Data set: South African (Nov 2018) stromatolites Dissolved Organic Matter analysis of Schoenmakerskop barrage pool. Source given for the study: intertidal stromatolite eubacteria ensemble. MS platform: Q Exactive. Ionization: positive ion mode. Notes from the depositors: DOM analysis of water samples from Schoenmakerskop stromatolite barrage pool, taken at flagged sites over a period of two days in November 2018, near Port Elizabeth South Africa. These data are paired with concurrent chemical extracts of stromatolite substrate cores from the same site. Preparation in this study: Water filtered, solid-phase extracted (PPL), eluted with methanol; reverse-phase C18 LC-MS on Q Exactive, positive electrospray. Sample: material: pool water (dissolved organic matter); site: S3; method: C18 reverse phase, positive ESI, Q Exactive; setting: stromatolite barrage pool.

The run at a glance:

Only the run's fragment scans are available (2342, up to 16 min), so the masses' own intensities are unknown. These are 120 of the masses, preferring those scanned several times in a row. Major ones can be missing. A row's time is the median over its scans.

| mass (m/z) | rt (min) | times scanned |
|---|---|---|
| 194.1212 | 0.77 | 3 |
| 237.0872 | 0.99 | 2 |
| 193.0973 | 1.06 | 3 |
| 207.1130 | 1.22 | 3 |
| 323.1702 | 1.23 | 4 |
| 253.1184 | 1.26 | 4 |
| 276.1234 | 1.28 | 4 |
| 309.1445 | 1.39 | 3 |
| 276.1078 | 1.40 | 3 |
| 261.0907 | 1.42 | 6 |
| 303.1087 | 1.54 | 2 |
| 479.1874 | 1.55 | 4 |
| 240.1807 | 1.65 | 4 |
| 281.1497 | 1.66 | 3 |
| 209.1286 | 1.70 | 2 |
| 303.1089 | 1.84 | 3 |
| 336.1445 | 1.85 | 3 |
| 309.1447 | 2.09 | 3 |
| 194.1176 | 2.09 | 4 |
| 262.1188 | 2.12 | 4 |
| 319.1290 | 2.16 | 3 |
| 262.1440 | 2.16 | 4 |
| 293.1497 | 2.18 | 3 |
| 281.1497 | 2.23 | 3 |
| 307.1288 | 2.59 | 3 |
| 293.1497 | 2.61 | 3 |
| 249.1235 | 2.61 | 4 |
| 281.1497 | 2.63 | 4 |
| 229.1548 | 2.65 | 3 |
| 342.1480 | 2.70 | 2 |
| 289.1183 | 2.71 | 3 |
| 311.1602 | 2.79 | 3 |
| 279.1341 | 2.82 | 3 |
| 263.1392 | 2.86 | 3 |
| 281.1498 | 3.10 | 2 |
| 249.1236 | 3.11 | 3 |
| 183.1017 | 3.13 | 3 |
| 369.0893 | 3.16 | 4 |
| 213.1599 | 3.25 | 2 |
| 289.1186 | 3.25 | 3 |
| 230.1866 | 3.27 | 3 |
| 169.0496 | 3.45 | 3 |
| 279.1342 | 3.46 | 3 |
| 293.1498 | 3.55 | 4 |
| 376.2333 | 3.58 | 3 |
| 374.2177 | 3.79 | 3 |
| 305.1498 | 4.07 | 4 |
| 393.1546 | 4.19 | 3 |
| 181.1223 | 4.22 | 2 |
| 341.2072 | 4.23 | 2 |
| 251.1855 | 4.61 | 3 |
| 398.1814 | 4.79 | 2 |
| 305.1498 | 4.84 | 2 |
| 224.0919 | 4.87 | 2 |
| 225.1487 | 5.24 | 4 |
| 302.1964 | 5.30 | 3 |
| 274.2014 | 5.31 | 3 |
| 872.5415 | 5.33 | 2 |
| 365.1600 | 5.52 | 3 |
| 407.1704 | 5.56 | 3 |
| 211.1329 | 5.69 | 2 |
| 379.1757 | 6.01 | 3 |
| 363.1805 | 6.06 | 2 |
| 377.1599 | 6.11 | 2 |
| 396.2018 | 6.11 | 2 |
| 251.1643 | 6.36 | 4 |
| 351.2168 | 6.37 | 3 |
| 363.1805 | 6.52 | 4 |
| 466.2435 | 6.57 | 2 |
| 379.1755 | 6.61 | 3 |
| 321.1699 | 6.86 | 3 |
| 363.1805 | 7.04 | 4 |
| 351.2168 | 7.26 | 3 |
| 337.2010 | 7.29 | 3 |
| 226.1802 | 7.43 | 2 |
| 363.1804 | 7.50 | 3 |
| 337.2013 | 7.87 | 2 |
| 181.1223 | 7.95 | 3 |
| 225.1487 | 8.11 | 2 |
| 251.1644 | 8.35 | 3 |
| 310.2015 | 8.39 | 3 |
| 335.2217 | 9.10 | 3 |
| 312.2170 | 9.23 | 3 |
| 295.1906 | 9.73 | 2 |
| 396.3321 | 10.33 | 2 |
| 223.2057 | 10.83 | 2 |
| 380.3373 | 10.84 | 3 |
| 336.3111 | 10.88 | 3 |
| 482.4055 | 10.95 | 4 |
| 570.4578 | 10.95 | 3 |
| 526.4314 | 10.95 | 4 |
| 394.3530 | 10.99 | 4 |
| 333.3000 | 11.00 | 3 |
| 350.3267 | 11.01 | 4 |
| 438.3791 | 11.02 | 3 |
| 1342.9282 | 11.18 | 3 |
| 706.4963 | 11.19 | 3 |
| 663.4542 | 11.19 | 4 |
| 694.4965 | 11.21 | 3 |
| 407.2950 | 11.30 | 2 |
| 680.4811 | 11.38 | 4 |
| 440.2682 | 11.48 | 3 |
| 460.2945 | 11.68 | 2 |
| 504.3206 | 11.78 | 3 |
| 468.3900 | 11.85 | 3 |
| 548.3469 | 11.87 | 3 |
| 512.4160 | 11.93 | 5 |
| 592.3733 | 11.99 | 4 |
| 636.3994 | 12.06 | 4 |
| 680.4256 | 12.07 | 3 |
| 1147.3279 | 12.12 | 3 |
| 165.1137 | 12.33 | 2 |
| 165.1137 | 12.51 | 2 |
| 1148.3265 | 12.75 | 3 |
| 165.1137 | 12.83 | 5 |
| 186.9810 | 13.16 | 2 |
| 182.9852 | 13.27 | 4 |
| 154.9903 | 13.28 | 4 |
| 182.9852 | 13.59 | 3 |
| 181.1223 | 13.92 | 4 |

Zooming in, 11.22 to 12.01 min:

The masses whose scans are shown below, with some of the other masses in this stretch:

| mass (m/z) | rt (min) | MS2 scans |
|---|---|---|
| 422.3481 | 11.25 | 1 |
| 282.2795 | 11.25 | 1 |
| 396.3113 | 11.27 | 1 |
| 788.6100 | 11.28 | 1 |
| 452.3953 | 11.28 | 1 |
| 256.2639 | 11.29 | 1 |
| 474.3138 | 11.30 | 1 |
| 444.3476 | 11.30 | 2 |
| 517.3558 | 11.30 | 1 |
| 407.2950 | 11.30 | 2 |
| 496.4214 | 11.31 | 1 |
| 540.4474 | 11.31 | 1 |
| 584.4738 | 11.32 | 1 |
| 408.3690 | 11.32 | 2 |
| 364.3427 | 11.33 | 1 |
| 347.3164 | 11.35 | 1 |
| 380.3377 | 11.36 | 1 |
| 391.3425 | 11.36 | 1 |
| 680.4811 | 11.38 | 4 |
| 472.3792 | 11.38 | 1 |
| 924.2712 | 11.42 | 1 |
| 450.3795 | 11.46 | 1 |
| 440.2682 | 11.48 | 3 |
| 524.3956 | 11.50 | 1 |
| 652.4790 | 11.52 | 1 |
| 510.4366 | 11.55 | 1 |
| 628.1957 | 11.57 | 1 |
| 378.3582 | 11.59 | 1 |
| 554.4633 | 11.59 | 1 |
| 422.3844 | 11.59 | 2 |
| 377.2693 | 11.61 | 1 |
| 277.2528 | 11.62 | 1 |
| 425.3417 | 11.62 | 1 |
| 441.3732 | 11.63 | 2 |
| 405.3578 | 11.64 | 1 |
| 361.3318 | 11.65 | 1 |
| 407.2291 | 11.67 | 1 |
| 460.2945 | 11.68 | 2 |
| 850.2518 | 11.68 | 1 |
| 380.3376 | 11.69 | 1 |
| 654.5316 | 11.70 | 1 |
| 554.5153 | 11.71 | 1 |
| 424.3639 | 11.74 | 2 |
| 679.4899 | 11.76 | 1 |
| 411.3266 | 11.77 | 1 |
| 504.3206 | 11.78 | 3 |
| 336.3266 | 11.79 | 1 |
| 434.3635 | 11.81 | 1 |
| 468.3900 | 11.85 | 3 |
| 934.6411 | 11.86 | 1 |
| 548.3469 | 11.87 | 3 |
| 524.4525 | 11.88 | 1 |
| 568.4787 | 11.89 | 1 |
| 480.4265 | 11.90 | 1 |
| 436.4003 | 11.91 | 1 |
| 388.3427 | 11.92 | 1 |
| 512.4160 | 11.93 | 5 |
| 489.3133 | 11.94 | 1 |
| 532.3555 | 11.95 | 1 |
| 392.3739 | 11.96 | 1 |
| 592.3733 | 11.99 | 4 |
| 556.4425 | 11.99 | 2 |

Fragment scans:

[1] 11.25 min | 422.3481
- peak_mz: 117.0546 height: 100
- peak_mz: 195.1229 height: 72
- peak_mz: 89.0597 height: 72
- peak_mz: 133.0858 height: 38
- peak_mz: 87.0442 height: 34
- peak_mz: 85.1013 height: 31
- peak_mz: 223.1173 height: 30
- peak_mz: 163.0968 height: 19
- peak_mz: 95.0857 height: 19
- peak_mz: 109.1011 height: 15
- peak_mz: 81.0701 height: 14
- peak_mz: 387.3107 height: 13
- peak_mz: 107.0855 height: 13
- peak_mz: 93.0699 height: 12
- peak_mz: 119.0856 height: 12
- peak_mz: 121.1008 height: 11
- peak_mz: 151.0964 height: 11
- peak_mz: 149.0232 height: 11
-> C22H48NO6+; most likely C22H44O6 as [M+NH4]+. No structure assigned. Estimated probability 0.82.
Structure candidates for C22H44O6 [M+NH4]+, most likely first: 0.07 methyl 2-[2-[2-(2-tridecoxyethoxy)ethoxy]ethoxy]acetate, CCCCCCCCCCCCCOCCOCCOCCOCC(=O)OC | 0.05 methyl 3-[2-[2-(2-dodecoxyethoxy)ethoxy]ethoxy]propanoate, CCCCCCCCCCCCOCCOCCOCCOCCC(=O)OC | 0.88 other

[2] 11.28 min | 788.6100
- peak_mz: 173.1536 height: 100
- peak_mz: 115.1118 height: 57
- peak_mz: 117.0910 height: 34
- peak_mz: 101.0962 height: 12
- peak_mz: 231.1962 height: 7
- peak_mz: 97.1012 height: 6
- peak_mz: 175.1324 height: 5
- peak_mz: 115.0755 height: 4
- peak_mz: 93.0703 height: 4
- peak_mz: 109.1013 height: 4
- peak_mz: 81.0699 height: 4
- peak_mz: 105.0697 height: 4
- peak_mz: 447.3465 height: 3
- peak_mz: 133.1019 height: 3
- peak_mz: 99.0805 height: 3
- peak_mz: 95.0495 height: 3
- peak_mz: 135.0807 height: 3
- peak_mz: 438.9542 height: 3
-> C40H86NO13+; most likely C40H82O13 as [M+NH4]+. No structure assigned. Estimated probability 0.87. Likely class: Organooxygen compounds.
Structure candidates for C40H82O13 [M+NH4]+, most likely first: 0.49 CCCCOCC(C)OCC(C)OCC(C)OCC(C)OCC(C)OCC(C)OCC(C)OCC(C)OCC(C)OCC(C)OCC(C)OCC(C)O | 0.15 CCCCOC(C)COC(C)COC(C)COC(C)COC(C)COC(C)COC(C)COC(C)COC(C)COC(C)COC(C)COC(C)CO | 0.36 other

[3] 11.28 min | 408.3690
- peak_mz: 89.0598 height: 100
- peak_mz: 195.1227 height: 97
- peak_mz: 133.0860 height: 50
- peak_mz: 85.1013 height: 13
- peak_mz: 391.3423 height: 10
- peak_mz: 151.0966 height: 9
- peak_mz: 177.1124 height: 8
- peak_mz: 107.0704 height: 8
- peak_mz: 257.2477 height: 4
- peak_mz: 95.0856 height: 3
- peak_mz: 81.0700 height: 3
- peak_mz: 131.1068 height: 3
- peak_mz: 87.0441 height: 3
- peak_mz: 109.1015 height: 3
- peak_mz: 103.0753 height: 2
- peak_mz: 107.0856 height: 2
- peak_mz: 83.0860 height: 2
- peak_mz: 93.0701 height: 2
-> Tentatively 2-[2-[2-(2-tetradecoxyethoxy)ethoxy]ethoxy]ethanol, CCCCCCCCCCCCCCOCCOCCOCCOCCO or a related isomer (C22H46O5, [M+NH4]+). Estimated probability 0.62. Likely class: Organooxygen compounds.

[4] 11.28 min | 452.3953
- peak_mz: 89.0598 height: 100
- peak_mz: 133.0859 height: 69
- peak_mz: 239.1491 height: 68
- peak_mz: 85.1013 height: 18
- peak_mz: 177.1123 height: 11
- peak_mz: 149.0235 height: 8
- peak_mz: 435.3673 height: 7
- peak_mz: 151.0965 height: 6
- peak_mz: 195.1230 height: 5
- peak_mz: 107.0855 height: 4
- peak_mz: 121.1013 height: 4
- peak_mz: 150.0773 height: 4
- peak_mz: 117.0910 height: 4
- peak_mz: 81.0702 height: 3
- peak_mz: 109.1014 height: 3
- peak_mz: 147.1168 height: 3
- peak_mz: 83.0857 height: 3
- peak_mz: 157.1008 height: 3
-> [M+NH4]+ of C24H50O6; probably CCCCCCCCCCCCCCOCCOCCOCCOCCOCCO or a near isomer. Estimated probability 0.72. Likely class: Organooxygen compounds.

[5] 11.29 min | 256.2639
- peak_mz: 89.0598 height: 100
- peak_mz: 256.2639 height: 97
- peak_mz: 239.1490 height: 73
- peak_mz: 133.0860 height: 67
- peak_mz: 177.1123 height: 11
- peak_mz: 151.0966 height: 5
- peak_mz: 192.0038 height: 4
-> Composition C16H34NO+; not identified further. This scan alone may not settle the call. Much of the strong signal is not assigned to this ion.

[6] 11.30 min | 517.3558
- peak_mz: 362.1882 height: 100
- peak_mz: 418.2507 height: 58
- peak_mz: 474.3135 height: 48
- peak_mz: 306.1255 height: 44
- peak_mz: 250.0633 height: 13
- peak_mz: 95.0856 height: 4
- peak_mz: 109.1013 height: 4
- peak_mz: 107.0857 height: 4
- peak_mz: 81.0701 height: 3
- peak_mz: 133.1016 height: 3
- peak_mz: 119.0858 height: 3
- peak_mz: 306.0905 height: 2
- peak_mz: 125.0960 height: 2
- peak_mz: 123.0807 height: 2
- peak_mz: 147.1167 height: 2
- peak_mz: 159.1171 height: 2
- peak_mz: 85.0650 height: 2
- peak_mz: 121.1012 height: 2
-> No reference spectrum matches. Tentative formulas, best first: C31H50ClN2O2+, score 0.20.

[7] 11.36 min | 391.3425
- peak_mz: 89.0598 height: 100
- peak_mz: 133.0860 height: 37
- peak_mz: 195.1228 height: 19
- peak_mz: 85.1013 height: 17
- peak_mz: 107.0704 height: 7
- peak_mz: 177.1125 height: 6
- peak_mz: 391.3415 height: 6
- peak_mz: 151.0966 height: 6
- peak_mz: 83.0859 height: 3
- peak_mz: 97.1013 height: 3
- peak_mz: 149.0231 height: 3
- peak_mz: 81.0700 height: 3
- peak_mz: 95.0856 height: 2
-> Appears at about the same time as scan 3, and together they fit one molecule, C22H46O5, as [M+NH4]+ there and [M+H]+ here. [M+H]+ of C22H46O5; probably 2-[2-[2-(2-tetradecoxyethoxy)ethoxy]ethoxy]ethanol, CCCCCCCCCCCCCCOCCOCCOCCOCCO or a near isomer. Estimated probability 0.71. Likely class: Organooxygen compounds.

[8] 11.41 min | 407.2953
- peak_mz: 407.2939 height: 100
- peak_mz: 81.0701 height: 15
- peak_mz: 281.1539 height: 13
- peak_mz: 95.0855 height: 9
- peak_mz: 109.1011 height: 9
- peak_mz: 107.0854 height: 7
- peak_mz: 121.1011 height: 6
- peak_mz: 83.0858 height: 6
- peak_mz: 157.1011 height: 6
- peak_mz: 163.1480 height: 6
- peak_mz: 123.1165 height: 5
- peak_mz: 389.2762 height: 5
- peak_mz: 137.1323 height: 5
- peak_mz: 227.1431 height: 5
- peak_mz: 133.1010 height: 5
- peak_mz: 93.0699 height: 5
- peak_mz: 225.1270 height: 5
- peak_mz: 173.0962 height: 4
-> Best ion formula, uncertain: C28H39O2+. Estimated probability 0.59.

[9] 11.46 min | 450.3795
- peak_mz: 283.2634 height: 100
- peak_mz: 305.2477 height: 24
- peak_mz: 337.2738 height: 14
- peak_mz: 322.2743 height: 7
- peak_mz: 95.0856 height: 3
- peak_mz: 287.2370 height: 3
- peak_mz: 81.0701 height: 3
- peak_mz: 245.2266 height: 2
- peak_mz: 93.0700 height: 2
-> Composition C24H52NO6+; not identified further. Much of the strong signal is not assigned to this ion.

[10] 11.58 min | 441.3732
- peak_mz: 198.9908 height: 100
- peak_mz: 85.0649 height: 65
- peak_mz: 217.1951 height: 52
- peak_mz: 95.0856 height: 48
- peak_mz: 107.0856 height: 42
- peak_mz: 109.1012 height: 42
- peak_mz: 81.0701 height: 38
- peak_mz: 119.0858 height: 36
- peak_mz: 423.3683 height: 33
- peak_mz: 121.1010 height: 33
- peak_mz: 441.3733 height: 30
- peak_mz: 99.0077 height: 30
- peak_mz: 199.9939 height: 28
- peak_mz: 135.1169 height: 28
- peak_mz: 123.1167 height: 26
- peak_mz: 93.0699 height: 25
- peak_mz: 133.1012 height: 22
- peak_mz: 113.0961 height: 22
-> Composition C30H49O2+; not identified further. Estimated probability 1.00.

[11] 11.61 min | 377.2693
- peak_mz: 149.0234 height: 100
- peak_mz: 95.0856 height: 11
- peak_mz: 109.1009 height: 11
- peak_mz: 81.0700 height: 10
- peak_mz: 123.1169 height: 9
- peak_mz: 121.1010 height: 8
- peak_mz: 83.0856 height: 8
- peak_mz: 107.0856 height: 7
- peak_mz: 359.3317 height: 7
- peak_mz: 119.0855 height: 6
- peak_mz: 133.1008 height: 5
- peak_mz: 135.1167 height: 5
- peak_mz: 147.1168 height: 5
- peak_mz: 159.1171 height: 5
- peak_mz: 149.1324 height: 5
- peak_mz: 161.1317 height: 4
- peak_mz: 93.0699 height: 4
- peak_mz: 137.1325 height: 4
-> Best ion formula, uncertain: C23H37O4+. Estimated probability 0.84.
Structure candidates for C23H36O4 [M+H]+, most likely first: 0.19 CCOC(=O)OC1CCC2C3CCC4CC(OC)C=CC4(C)C3CCC12C | 0.11 CCCOC(=O)OC1CCC2C3CCC4CC(O)C=CC4(C)C3CCC12C | 0.09 CCOC1C=CC2(C)C(CCC3C2CCC2(C)C(OC(=O)OC)CCC32)C1 | 0.61 other

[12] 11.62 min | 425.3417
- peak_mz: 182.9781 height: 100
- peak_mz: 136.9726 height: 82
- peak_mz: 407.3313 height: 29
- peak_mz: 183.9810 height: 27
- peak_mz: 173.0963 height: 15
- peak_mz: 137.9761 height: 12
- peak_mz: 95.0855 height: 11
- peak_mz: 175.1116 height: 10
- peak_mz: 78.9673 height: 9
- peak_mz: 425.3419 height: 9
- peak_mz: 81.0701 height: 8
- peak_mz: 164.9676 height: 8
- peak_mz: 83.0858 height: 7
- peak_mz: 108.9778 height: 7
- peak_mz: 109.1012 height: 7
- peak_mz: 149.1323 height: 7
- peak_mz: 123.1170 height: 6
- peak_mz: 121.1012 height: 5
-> Best ion formula, uncertain: C29H45O2+. Much of the strong signal is not assigned to this ion.

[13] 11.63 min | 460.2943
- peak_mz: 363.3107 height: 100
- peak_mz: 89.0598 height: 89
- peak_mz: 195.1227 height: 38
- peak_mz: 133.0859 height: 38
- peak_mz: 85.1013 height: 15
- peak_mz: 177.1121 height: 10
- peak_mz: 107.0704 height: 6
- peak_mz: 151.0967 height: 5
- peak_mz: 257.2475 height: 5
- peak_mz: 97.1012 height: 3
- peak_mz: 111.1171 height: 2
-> [M+NH4]+ of C20H42O8S; probably CCCCCCCCCCCCOCCOCCOCCOCCOS(=O)(=O)O or a near isomer. Estimated probability 0.75. Likely class: Organic sulfuric acids and derivatives.

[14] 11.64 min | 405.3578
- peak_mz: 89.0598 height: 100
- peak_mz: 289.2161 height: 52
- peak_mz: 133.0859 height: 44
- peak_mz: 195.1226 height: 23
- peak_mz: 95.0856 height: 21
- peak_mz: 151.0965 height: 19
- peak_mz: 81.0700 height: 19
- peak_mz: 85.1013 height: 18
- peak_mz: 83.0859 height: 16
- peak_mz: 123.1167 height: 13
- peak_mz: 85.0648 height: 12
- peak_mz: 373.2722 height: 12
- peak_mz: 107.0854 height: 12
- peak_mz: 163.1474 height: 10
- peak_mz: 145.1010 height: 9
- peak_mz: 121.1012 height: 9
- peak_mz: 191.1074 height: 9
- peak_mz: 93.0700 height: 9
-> C23H49O5+; most likely C23H48O5 as [M+H]+. No structure assigned. Estimated probability 0.82. Likely class: Organooxygen compounds.
Structure candidates for C23H48O5 [M+H]+, most likely first: 0.44 2-[2-[2-(2-pentadecoxyethoxy)ethoxy]ethoxy]ethanol, CCCCCCCCCCCCCCCOCCOCCOCCOCCO | 0.06 CC(C)CCCC(C)CCCC(C)CCOCCOCCOCCOCCO | 0.50 other

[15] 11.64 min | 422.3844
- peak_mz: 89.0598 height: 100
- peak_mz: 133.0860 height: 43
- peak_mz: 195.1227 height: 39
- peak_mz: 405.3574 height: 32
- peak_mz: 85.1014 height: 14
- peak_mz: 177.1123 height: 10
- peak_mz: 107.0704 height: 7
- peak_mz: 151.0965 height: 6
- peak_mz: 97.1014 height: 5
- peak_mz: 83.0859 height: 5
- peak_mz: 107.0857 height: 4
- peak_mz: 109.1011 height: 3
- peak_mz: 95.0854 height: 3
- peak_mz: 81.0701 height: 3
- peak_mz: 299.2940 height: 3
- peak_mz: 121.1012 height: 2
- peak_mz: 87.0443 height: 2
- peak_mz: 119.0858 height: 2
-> Elutes with scan 14, and together they fit one molecule, C23H48O5, as [M+H]+ there and [M+NH4]+ here. Tentatively 2-[2-[2-(2-pentadecoxyethoxy)ethoxy]ethoxy]ethanol, CCCCCCCCCCCCCCCOCCOCCOCCOCCO or a related isomer (C23H48O5, [M+NH4]+). Estimated probability 0.55.

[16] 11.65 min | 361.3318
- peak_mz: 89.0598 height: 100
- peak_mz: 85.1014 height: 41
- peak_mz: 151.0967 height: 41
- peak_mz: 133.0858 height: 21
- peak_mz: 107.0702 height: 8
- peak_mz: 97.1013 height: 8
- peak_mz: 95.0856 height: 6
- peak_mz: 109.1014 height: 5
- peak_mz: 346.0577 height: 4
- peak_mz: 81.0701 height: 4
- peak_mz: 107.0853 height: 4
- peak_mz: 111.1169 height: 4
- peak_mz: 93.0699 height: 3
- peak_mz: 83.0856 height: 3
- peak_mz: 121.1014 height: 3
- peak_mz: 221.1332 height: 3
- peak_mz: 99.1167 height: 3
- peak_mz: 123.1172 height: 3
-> [M+H]+ of C21H44O4; probably 2-[2-(2-pentadecoxyethoxy)ethoxy]ethanol, CCCCCCCCCCCCCCCOCCOCCOCCO or a near isomer. Estimated probability 0.73. Likely class: Organooxygen compounds.

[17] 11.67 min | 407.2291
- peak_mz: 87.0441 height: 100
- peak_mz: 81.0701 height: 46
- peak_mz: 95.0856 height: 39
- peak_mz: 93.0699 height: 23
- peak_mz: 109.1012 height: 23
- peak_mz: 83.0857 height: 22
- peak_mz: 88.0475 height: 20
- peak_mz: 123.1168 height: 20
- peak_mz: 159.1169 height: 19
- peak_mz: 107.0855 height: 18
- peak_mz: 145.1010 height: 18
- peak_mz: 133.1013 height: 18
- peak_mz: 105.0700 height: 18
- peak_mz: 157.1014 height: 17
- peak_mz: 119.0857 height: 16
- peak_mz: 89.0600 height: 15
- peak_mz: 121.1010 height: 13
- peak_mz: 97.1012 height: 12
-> C20H39O4S2+; most likely C20H38O4S2 as [M+H]+. No structure assigned. This scan alone may not settle the call. Estimated probability 0.82.
Structure candidates for C20H38O4S2 [M+H]+, most likely first: 0.33 CCCCC(CC)COC(=O)CSSCC(=O)OCC(CC)CCCC | 0.05 CC(C)CCCCCOC(=O)CSSCC(=O)OCCCCCC(C)C | 0.03 octyl 2-[(2-octoxy-2-oxoethyl)disulfanyl]acetate, CCCCCCCCOC(=O)CSSCC(=O)OCCCCCCCC | 0.59 other

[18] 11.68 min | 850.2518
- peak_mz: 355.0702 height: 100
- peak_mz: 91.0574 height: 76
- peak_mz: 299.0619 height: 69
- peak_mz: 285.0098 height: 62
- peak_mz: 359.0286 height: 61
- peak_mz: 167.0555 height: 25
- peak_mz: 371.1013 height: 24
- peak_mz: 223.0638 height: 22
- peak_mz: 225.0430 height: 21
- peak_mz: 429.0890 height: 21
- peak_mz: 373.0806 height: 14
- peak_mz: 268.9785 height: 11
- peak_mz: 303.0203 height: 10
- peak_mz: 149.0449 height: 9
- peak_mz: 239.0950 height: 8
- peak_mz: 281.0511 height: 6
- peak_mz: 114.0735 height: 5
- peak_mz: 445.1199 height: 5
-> Likely siloxane background ion. Estimated probability 0.95.

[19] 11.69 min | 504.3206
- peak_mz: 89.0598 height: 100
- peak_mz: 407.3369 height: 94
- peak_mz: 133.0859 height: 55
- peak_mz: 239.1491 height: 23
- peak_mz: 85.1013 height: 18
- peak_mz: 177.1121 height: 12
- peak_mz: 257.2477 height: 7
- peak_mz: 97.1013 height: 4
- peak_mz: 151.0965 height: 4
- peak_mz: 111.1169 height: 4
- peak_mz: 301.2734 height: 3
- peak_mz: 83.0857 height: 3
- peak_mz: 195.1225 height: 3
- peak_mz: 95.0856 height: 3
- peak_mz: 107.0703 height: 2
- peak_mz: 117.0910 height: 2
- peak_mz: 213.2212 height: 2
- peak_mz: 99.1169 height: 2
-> [M+NH4]+ of C22H46O9S; probably C12-alkyl-5-ethoxy-sulfate, CCCCCCCCCCCCOCCOCCOCCOCCOCCOS(=O)(=O)O or a near isomer. Estimated probability 0.74. Likely class: Organic sulfuric acids and derivatives.

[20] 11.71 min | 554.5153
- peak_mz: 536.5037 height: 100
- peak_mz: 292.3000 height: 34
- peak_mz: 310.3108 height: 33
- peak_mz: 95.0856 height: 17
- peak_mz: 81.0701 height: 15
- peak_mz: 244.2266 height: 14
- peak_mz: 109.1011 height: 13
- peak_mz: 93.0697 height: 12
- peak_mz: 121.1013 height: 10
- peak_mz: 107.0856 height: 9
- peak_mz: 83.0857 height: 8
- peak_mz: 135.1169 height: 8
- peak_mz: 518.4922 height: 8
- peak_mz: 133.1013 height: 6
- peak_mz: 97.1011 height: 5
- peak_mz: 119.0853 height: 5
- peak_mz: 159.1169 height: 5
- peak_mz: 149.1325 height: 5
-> A weak lead: Cer 34:1;O3, C34H67NO4, [M+H]+. Estimated probability 0.68.

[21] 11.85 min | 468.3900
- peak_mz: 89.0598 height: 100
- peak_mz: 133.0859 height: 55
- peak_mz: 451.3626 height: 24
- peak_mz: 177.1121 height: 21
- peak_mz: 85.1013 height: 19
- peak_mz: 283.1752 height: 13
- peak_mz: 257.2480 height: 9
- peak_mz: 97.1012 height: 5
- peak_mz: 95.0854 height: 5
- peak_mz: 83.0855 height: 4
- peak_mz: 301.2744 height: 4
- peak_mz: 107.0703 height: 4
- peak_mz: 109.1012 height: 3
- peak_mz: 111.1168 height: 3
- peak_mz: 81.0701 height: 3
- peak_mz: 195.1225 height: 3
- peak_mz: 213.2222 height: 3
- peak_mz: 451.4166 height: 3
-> C24H54NO7+; most likely C24H50O7 as [M+NH4]+. No structure assigned. Estimated probability 0.81. Likely class: Organooxygen compounds.
Structure candidates for C24H50O7 [M+NH4]+, most likely first: 0.20 Hexaethylene glycol monododecyl ether, CCCCCCCCCCCCOCCOCCOCCOCCOCCOCCO | 0.05 CCCCCCCCCCC(C)OCCOCCOCCOCCOCCOCCO (in silico) | 0.75 other

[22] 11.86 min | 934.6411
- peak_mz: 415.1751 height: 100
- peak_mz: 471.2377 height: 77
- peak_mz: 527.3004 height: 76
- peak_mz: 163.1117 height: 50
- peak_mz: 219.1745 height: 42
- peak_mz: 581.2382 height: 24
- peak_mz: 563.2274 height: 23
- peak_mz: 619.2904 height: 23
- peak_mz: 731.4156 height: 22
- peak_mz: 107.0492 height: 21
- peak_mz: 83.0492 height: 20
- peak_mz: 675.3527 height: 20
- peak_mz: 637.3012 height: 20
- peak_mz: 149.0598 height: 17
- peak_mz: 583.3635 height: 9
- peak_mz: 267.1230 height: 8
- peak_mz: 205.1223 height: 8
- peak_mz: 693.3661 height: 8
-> [M+NH4]+ of C56H84O10, probably CC(C)(C)c1cc(CCC(=O)OCC(CO)(COC(=O)CCc2cc(C(C)(C)C)c(O)c(C(C)(C)C)c2)COC(=O)CCc2cc(C(C)(C)C)c(O)c(C(C)(C)C)c2)cc(C(C)(C)C)c1O. Estimated probability 0.75.
Structure candidates for C56H84O10 [M+NH4]+, most likely first: 0.75 CC(C)(C)c1cc(CCC(=O)OCC(CO)(COC(=O)CCc2cc(C(C)(C)C)c(O)c(C(C)(C)C)c2)COC(=O)CCc2cc(C(C)(C)C)c(O)c(C(C)(C)C)c2)cc(C(C)(C)C)c1O | 0.25 other

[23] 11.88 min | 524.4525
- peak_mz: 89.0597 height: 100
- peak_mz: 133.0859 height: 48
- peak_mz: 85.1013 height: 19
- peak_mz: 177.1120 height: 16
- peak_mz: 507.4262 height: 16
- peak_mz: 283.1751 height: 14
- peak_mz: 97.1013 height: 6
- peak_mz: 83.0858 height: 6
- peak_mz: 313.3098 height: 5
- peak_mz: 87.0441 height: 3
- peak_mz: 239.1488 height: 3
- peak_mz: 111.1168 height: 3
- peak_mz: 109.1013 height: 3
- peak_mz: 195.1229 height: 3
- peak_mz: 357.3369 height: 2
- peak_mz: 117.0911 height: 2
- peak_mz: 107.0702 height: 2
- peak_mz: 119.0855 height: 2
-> Tentatively CCCCCCCCCCCCCCCCOCCOCCOCCOCCOCCOCCO or a related isomer (C28H58O7, [M+NH4]+). Estimated probability 0.56. Likely class: Organooxygen compounds.

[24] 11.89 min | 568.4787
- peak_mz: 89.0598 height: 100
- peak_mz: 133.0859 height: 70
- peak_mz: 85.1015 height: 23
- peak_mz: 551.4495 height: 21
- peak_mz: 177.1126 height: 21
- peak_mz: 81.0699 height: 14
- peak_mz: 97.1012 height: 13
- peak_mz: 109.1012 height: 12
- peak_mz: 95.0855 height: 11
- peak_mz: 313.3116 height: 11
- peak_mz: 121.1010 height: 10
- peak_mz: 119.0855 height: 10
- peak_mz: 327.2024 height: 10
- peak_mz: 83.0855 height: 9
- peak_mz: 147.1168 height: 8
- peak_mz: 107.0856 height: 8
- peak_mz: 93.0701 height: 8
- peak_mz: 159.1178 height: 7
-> Tentatively CCCCCCCCCCCCCCCCOCCOCCOCCOCCOCCOCCOCCO or a related isomer (C30H62O8, [M+NH4]+). This scan alone may not settle the call. Estimated probability 0.51.
Structure candidates for C30H62O8 [M+NH4]+, most likely first: 0.39 CCCCCCCCCCCCCCCCOCCOCCOCCOCCOCCOCCOCCO | 0.61 other

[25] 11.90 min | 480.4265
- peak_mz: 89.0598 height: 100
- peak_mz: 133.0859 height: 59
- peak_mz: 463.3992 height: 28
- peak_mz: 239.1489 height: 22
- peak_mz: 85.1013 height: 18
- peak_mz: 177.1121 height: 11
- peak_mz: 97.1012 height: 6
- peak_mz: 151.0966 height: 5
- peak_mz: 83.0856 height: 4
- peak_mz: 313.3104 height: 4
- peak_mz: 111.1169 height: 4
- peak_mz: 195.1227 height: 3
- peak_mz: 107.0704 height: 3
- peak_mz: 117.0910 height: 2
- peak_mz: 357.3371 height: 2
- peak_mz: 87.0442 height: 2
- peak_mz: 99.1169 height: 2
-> Tentatively 2-[2-[2-[2-(2-hexadecoxyethoxy)ethoxy]ethoxy]ethoxy]ethanol, CCCCCCCCCCCCCCCCOCCOCCOCCOCCOCCO or a related isomer (C26H54O6, [M+NH4]+). Estimated probability 0.69. Likely class: Organooxygen compounds.

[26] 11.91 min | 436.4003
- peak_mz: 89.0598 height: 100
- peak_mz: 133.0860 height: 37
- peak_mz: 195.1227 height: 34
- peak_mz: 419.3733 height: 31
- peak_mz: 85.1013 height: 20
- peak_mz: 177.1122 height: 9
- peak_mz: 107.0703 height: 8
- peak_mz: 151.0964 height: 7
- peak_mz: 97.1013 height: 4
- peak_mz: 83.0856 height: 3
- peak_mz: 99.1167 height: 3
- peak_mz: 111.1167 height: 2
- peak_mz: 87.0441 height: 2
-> [M+NH4]+ of C24H50O5; probably 2-[2-[2-(2-hexadecoxyethoxy)ethoxy]ethoxy]ethanol, CCCCCCCCCCCCCCCCOCCOCCOCCOCCO or a near isomer. Estimated probability 0.73.

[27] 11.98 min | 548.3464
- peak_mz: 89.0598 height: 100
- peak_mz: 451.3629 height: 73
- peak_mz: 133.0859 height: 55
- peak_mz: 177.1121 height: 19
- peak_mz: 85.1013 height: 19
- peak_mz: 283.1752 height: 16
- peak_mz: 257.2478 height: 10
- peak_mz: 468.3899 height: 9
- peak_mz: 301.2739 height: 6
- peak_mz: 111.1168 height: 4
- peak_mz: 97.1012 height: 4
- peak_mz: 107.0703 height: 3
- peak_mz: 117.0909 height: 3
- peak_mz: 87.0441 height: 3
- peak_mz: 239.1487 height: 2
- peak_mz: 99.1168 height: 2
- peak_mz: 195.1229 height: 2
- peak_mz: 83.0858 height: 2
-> Tentatively CCCCCCCCCCCCOCCOCCOCCOCCOCCOCCOS(=O)(=O)O or a related isomer (C24H50O10S, [M+NH4]+). Estimated probability 0.70. Likely class: Organic sulfuric acids and derivatives.

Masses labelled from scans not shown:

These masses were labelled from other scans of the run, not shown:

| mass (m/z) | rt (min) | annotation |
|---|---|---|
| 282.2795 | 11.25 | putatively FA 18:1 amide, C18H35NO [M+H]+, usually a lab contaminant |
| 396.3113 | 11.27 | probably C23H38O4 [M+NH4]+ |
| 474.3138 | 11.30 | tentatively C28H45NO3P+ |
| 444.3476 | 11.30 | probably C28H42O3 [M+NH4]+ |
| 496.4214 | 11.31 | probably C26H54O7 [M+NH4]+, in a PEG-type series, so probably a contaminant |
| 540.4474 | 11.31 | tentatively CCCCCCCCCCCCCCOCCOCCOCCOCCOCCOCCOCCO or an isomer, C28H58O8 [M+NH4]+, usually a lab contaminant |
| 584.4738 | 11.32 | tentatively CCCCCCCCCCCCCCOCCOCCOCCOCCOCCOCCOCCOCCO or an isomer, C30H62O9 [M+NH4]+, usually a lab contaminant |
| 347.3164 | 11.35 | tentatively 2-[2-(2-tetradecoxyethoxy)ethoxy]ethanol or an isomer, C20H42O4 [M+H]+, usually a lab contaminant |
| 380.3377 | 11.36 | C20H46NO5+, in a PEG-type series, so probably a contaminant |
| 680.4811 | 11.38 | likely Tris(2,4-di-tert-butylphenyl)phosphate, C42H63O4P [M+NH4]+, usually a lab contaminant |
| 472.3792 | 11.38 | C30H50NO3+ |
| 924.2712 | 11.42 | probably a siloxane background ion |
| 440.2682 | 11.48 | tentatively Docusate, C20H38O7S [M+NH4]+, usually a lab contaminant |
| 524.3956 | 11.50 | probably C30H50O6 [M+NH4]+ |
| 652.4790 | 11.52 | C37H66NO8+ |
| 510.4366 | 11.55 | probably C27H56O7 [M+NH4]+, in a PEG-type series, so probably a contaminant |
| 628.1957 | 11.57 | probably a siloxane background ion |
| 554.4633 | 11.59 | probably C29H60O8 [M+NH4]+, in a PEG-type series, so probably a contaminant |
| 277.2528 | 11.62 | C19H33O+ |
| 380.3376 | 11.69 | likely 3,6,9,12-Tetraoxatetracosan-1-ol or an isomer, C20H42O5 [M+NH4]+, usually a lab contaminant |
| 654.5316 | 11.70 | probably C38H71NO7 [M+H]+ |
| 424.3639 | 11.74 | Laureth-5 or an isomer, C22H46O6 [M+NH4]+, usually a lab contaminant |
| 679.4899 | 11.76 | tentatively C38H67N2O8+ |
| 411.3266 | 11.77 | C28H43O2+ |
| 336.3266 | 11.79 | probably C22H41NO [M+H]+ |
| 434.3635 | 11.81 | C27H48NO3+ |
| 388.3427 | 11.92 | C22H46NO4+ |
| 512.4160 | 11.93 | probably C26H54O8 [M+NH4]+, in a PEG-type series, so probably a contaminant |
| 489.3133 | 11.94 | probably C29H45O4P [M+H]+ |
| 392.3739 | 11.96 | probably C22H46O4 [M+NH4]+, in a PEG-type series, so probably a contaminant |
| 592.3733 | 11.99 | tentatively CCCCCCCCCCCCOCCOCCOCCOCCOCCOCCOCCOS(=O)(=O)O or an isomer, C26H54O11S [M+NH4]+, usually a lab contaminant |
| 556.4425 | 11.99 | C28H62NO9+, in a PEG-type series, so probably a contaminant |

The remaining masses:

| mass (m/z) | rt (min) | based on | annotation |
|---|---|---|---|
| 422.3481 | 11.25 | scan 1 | probably C22H44O6 [M+NH4]+ |
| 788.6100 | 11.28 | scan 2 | probably C40H82O13 [M+NH4]+ |
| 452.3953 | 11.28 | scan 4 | likely CCCCCCCCCCCCCCOCCOCCOCCOCCOCCO or an isomer, C24H50O6 [M+NH4]+, usually a lab contaminant |
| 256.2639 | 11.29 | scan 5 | probably C16H34NO+ (the spectrum may be mixed) |
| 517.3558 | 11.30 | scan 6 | not assigned |
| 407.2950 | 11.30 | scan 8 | tentatively C28H39O2+ |
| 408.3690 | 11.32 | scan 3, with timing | probably [M+NH4]+ of the molecule that gives 391.3425 (C22H46O5), usually a lab contaminant |
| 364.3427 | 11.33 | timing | probably [M+NH4]+ of the molecule that gives 347.3164 (tentatively 2-[2-(2-tetradecoxyethoxy)ethoxy]ethanol or an isomer), usually a lab contaminant |
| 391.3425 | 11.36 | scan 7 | likely 2-[2-[2-(2-tetradecoxyethoxy)ethoxy]ethoxy]ethanol or an isomer, C22H46O5 [M+H]+, usually a lab contaminant |
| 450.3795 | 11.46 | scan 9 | probably C24H52NO6+ (the spectrum may be mixed) |
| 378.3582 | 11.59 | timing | probably [M+NH4]+ of the molecule that gives 361.3318 (likely 2-[2-(2-pentadecoxyethoxy)ethoxy]ethanol or an isomer), usually a lab contaminant |
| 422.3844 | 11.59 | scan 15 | tentatively 2-[2-[2-(2-pentadecoxyethoxy)ethoxy]ethoxy]ethanol or an isomer, C23H48O5 [M+NH4]+, usually a lab contaminant |
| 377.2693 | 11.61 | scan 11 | tentatively C23H37O4+ |
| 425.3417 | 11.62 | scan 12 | tentatively C29H45O2+ (the spectrum may be mixed) |
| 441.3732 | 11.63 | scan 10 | C30H49O2+ |
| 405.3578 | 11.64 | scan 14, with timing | probably [M+H]+ of the molecule that gives 422.3844 (C23H48O5), usually a lab contaminant |
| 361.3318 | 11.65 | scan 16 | likely 2-[2-(2-pentadecoxyethoxy)ethoxy]ethanol or an isomer, C21H44O4 [M+H]+, usually a lab contaminant |
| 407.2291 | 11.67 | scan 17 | probably C20H38O4S2 [M+H]+ |
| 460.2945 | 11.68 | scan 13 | likely CCCCCCCCCCCCOCCOCCOCCOCCOS(=O)(=O)O or an isomer, C20H42O8S [M+NH4]+, usually a lab contaminant |
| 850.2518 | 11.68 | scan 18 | probably a siloxane background ion |
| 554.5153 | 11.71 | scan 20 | tentatively Cer 34:1;O3, C34H67NO4 [M+H]+ |
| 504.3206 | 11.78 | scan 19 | likely C12-alkyl-5-ethoxy-sulfate or an isomer, C22H46O9S [M+NH4]+, usually a lab contaminant |
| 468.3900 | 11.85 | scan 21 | probably C24H50O7 [M+NH4]+, in a PEG-type series, so probably a contaminant |
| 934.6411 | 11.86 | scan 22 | likely CC(C)(C)c1cc(CCC(=O)OCC(CO)(COC(=O)CCc2cc(C(C)(C)C)c(O)c(C(C)(C)C)c2)COC(=O)CCc2cc(C(C)(C)C)c(O)c(C(C)(C)C)c2)cc(C(C)(C)C)c1O, C56H84O10 [M+NH4]+, usually a lab contaminant |
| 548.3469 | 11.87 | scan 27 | tentatively CCCCCCCCCCCCOCCOCCOCCOCCOCCOCCOS(=O)(=O)O or an isomer, C24H50O10S [M+NH4]+, usually a lab contaminant |
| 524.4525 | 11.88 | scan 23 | tentatively CCCCCCCCCCCCCCCCOCCOCCOCCOCCOCCOCCO or an isomer, C28H58O7 [M+NH4]+, usually a lab contaminant |
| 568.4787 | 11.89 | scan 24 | tentatively CCCCCCCCCCCCCCCCOCCOCCOCCOCCOCCOCCOCCO or an isomer, C30H62O8 [M+NH4]+, usually a lab contaminant |
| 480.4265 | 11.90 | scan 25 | tentatively 2-[2-[2-[2-(2-hexadecoxyethoxy)ethoxy]ethoxy]ethoxy]ethanol or an isomer, C26H54O6 [M+NH4]+, usually a lab contaminant |
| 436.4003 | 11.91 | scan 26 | likely 2-[2-[2-(2-hexadecoxyethoxy)ethoxy]ethoxy]ethanol or an isomer, C24H50O5 [M+NH4]+, usually a lab contaminant |
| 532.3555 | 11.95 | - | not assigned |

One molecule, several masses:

- At 11.35 min, 2 masses probably come from one molecule, tentatively 2-[2-(2-tetradecoxyethoxy)ethoxy]ethanol or an isomer (C20H42O4), usually a lab contaminant: 347.3164 [M+H]+ and 364.3427 [M+NH4]+.
- At 11.36 min, 2 masses probably come from one molecule, likely 2-[2-[2-(2-tetradecoxyethoxy)ethoxy]ethoxy]ethanol or an isomer (C22H46O5), usually a lab contaminant: 391.3425 [M+H]+ and 408.3690 [M+NH4]+.
- At 11.59 min, 2 masses probably come from one molecule, tentatively 2-[2-[2-(2-pentadecoxyethoxy)ethoxy]ethoxy]ethanol or an isomer (C23H48O5), usually a lab contaminant: 422.3844 [M+NH4]+ and 405.3578 [M+H]+.
- At 11.65 min, 2 masses probably come from one molecule, likely 2-[2-(2-pentadecoxyethoxy)ethoxy]ethanol or an isomer (C21H44O4), usually a lab contaminant: 361.3318 [M+H]+ and 378.3582 [M+NH4]+.